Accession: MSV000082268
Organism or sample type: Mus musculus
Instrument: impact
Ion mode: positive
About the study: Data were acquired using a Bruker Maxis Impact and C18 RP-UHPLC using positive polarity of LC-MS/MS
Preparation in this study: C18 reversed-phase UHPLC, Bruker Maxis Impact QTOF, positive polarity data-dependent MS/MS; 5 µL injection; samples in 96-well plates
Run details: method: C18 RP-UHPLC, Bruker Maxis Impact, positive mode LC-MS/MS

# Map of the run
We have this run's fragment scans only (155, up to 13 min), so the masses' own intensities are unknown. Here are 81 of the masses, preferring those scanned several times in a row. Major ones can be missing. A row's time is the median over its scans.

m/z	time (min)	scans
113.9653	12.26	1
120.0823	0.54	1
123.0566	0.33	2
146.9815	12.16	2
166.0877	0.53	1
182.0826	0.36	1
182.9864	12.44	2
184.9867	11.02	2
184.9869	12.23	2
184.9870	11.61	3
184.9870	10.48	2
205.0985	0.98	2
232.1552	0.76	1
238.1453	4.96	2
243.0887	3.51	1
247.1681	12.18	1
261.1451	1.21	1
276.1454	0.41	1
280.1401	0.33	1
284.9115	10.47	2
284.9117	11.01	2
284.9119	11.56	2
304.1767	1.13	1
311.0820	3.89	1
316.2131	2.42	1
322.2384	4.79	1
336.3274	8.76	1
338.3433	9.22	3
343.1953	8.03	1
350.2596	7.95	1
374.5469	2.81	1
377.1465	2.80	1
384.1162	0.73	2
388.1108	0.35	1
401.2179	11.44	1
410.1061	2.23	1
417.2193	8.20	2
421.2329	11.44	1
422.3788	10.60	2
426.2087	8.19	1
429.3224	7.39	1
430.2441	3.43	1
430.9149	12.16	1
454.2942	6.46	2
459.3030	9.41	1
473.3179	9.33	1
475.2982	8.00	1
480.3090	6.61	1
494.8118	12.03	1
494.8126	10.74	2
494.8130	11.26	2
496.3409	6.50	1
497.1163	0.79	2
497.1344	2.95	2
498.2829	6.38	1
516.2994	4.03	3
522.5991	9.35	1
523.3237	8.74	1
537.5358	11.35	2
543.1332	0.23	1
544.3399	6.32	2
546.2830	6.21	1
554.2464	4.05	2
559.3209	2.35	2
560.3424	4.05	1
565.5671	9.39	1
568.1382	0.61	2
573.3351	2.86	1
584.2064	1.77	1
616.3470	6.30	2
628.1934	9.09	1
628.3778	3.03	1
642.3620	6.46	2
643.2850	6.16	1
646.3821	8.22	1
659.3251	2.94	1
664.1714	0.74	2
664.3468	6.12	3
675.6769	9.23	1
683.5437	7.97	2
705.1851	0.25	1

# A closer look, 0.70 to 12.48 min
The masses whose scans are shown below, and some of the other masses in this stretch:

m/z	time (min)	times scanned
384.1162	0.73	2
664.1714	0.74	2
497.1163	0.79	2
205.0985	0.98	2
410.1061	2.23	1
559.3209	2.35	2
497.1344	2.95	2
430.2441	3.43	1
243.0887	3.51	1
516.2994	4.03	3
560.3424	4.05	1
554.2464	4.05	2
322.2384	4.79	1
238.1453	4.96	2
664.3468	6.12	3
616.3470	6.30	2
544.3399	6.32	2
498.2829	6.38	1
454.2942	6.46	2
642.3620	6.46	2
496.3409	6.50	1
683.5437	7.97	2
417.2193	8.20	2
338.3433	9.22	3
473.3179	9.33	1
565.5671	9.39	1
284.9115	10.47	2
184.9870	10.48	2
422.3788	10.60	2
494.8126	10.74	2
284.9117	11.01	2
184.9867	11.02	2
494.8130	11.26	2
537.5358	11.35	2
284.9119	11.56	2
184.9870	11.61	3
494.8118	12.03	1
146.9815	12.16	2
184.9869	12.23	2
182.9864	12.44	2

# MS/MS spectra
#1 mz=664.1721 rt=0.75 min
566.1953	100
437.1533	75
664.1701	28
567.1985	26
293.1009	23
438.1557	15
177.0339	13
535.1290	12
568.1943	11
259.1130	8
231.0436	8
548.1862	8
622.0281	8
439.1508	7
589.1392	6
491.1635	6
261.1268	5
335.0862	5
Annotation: Losses from the precursor: H3PO4 to 566.1953, C5H7NO3 to 535.1290.

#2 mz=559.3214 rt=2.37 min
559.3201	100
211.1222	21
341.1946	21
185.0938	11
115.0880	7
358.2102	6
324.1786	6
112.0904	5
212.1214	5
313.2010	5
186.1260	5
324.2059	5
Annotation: Ion formula probably C23H43N8O8+.
Annotated peaks:
- 115.0880 = C5H11N2O+
- 185.0938 = C8H13N2O3+
- 186.1260 = C8H16N3O2+
- 559.3201 = precursor

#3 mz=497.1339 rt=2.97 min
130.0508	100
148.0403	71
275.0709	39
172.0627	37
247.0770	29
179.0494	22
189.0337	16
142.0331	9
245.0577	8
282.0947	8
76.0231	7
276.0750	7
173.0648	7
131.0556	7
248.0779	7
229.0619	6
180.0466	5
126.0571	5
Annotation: C20H25N4O9S+; most likely C20H24N4O9S as [M+H]+. No structure assigned.
Candidates for C20H24N4O9S [M+H]+, with the chance of each:
- 0.10 CC(=O)NC(CCC(=O)NC(CSC(=O)c1ccccc1NC=O)C(=O)NCC(=O)O)C(=O)O (in silico)
- 0.90 something else
Annotated peaks:
- 76.0231 = C2H6NS+
- 126.0571 = C6H8NO2+
- 130.0508 = C5H8NO3+
- 142.0331 = C6H8NOS+
- 148.0403 = C8H6NO2+
- 172.0627 = C7H10NO4+

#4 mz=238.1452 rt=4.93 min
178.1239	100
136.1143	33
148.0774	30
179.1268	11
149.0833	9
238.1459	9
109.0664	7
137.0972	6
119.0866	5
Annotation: C13H20NO3+; most likely C13H19NO3 as [M+H]+. No structure assigned.
Annotated peaks:
- 109.0664 = C7H9O+ loss of C6H11NO2
- 119.0866 = C9H11+ loss of C4H9NO3
- 136.1143 = C9H14N+ loss of C4H6O3
- 137.0972 = C9H13O+ loss of C4H7NO2
- 148.0774 = C9H10NO+ loss of C4H10O2
- 178.1239 = C11H16NO+ loss of C2H4O2
- 238.1459 = precursor

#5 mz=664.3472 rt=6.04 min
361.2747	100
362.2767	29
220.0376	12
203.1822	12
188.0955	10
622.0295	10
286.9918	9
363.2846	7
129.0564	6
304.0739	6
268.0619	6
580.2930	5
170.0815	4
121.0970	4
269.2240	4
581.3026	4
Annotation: C31H55NO12P+; most likely C31H54NO12P as [M+H]+. No structure assigned.
Candidates for C31H54NO12P [M+H]+, with the chance of each:
- 0.15 CCCCCC=CCC=CCC=CCC=CCCCC(=O)OC(CO)COP(=O)(O)OCCNCC1(O)OCC(O)C(O)C1O (in silico)
- 0.06 CCCCCC=CCC=CCC=CCC=CCCCC(=O)OCC(O)COP(=O)(O)OCCNCC1(O)OCC(O)C(O)C1O (in silico)
- 0.79 something else
Annotated peaks:
- 129.0564 = C6H9O3+
- 170.0815 = C8H12NO3+
- 203.1822 = C15H23+
- 220.0376 = C7H11NO5P+
- 304.0739 = C15H15NO4P+
- 361.2747 = C23H37O3+
- 580.2930 = C26H47NO11P+ loss of C5H8O

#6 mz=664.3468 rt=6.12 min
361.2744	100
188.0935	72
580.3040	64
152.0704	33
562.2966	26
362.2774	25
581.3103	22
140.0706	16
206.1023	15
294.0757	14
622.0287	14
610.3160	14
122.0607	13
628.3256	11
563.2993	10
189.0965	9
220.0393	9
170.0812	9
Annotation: C31H55NO12P+; most likely C31H54NO12P as [M+H]+. No structure assigned. This scan alone may not settle the call.
Candidates for C31H54NO12P [M+H]+, with the chance of each:
- 0.10 CCCCCC=CCC=CCC=CCC=CCCCC(=O)OC(CO)COP(=O)(O)OCCNCC1(O)OCC(O)C(O)C1O (in silico)
- 0.04 CCCCCC=CCC=CCC=CCC=CCCCC(=O)OCC(O)COP(=O)(O)OCCNCC1(O)OCC(O)C(O)C1O (in silico)
- 0.86 something else
Annotated peaks:
- 122.0607 = C7H8NO+
- 140.0706 = C7H10NO2+
- 152.0704 = C8H10NO2+
- 170.0812 = C8H12NO3+
- 188.0935 = C8H14NO4+
- 206.1023 = C8H16NO5+
- 361.2744 = C23H37O3+
- 562.2966 = C30H45NO7P+
- 580.3040 = C30H47NO8P+
- 610.3160 = C31H49NO9P+ loss of 3 H2O
- 628.3256 = C31H51NO10P+ loss of 2 H2O

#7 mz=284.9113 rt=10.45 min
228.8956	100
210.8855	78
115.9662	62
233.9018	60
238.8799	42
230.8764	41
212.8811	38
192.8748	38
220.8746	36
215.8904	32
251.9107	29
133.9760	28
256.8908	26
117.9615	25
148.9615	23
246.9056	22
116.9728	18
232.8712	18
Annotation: Likely inorganic or metal-containing ion.

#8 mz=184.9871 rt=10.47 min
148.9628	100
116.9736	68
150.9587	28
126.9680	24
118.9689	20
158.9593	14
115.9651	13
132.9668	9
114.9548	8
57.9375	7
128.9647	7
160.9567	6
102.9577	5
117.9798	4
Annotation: Likely inorganic or metal-containing ion.

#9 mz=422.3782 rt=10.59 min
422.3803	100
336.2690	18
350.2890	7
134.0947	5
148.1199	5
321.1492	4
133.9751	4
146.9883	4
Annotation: Ion formula probably C30H48N+.
Annotated peaks:
- 336.2690 = C24H34N+ loss of C6H14
- 350.2890 = C25H36N+ loss of C5H12
- 422.3803 = precursor

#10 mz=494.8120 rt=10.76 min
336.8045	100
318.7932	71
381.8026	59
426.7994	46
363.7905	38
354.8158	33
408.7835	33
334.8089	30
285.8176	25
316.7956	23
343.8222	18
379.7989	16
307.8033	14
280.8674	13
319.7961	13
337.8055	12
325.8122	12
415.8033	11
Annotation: Likely inorganic or metal-containing ion.

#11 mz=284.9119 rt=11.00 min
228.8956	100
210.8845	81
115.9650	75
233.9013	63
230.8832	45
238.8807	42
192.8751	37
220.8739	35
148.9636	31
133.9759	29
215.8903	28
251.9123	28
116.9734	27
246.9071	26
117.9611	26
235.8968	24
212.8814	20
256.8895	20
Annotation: Likely inorganic or metal-containing ion.

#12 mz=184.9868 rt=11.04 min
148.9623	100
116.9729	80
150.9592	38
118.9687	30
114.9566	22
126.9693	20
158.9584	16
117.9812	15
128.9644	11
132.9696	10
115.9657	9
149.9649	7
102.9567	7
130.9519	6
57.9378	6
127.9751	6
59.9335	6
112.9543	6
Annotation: Likely inorganic or metal-containing ion.

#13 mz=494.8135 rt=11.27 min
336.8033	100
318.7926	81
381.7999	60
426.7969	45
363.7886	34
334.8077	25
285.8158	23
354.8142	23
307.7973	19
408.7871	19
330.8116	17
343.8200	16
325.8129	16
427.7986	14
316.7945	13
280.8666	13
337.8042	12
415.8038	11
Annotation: Likely inorganic or metal-containing ion.

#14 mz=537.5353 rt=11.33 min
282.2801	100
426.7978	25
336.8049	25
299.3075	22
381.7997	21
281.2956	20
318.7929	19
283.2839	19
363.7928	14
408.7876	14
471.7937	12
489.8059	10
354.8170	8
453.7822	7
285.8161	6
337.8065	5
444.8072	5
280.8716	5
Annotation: [M+H]+ of C34H68N2O2; a weak lead is N-[2-(hexadecanoylamino)ethyl]hexadecanamide, CCCCCCCCCCCCCCCC(=O)NCCNC(=O)CCCCCCCCCCCCCCC or something close to it. Some main peaks are unassigned, so the spectrum may be mixed.

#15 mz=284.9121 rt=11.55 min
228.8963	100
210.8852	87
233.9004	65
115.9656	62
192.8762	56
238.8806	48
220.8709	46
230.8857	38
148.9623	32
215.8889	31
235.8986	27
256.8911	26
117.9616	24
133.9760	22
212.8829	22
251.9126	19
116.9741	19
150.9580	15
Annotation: Likely inorganic or metal-containing ion.

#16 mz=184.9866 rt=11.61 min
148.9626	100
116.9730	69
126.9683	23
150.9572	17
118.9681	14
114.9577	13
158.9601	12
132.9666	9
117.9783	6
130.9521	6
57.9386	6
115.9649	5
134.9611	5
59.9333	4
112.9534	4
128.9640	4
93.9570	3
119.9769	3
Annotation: Likely inorganic or metal-containing ion.

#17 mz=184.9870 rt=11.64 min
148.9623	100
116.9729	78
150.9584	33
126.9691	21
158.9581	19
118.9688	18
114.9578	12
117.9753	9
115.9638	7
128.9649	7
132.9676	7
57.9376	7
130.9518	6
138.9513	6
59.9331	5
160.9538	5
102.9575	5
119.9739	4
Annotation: Likely inorganic or metal-containing ion.

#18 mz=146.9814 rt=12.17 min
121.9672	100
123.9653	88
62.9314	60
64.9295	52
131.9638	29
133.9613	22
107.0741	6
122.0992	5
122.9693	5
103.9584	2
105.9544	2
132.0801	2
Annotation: Likely inorganic or metal-containing ion.

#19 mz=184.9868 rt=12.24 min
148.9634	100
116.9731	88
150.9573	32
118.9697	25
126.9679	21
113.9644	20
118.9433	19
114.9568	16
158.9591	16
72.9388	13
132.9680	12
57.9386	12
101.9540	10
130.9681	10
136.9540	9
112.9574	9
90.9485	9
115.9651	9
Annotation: Likely inorganic or metal-containing ion.

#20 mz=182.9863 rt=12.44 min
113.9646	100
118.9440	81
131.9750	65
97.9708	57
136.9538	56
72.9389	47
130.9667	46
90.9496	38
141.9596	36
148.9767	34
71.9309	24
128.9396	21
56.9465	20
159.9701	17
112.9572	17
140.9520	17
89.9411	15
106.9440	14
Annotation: Likely inorganic or metal-containing ion.

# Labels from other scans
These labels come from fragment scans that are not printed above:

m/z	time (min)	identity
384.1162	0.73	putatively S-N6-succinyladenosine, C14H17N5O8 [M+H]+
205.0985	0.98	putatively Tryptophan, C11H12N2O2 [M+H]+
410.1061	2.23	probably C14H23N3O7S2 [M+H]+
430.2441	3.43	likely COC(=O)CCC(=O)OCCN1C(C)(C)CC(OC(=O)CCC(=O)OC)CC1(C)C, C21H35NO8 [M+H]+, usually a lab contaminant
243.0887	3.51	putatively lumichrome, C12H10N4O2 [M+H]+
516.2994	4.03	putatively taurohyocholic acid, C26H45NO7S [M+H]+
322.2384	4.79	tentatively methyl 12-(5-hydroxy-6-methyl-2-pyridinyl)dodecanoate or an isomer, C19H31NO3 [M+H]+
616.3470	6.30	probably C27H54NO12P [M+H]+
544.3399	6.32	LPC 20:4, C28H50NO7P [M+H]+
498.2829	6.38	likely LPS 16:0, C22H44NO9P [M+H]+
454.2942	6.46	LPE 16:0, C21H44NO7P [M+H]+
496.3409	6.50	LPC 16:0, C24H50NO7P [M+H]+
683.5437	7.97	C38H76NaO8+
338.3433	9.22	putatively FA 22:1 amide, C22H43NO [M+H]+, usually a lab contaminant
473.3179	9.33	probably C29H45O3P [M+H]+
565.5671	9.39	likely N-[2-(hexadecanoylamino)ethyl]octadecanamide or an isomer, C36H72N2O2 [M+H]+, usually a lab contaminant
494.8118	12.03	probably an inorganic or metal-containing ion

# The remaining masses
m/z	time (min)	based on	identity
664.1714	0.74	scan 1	unknown
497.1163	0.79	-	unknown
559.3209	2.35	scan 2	tentatively C23H43N8O8+
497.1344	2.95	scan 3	probably C20H24N4O9S [M+H]+
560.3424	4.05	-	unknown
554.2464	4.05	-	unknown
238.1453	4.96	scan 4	probably C13H19NO3 [M+H]+
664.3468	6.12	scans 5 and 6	probably C31H54NO12P [M+H]+
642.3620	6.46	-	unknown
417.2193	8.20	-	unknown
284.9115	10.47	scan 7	probably an inorganic or metal-containing ion
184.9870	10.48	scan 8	probably an inorganic or metal-containing ion
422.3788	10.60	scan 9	tentatively C30H48N+
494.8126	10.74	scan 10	probably an inorganic or metal-containing ion
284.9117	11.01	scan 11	probably an inorganic or metal-containing ion
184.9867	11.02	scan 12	probably an inorganic or metal-containing ion
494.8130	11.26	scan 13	probably an inorganic or metal-containing ion
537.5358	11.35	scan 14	tentatively N-[2-(hexadecanoylamino)ethyl]hexadecanamide or an isomer, C34H68N2O2 [M+H]+ (the spectrum may be mixed), usually a lab contaminant
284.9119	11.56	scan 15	probably an inorganic or metal-containing ion
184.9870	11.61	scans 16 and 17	probably an inorganic or metal-containing ion
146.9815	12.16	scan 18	probably an inorganic or metal-containing ion
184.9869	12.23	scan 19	probably an inorganic or metal-containing ion
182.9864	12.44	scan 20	probably an inorganic or metal-containing ion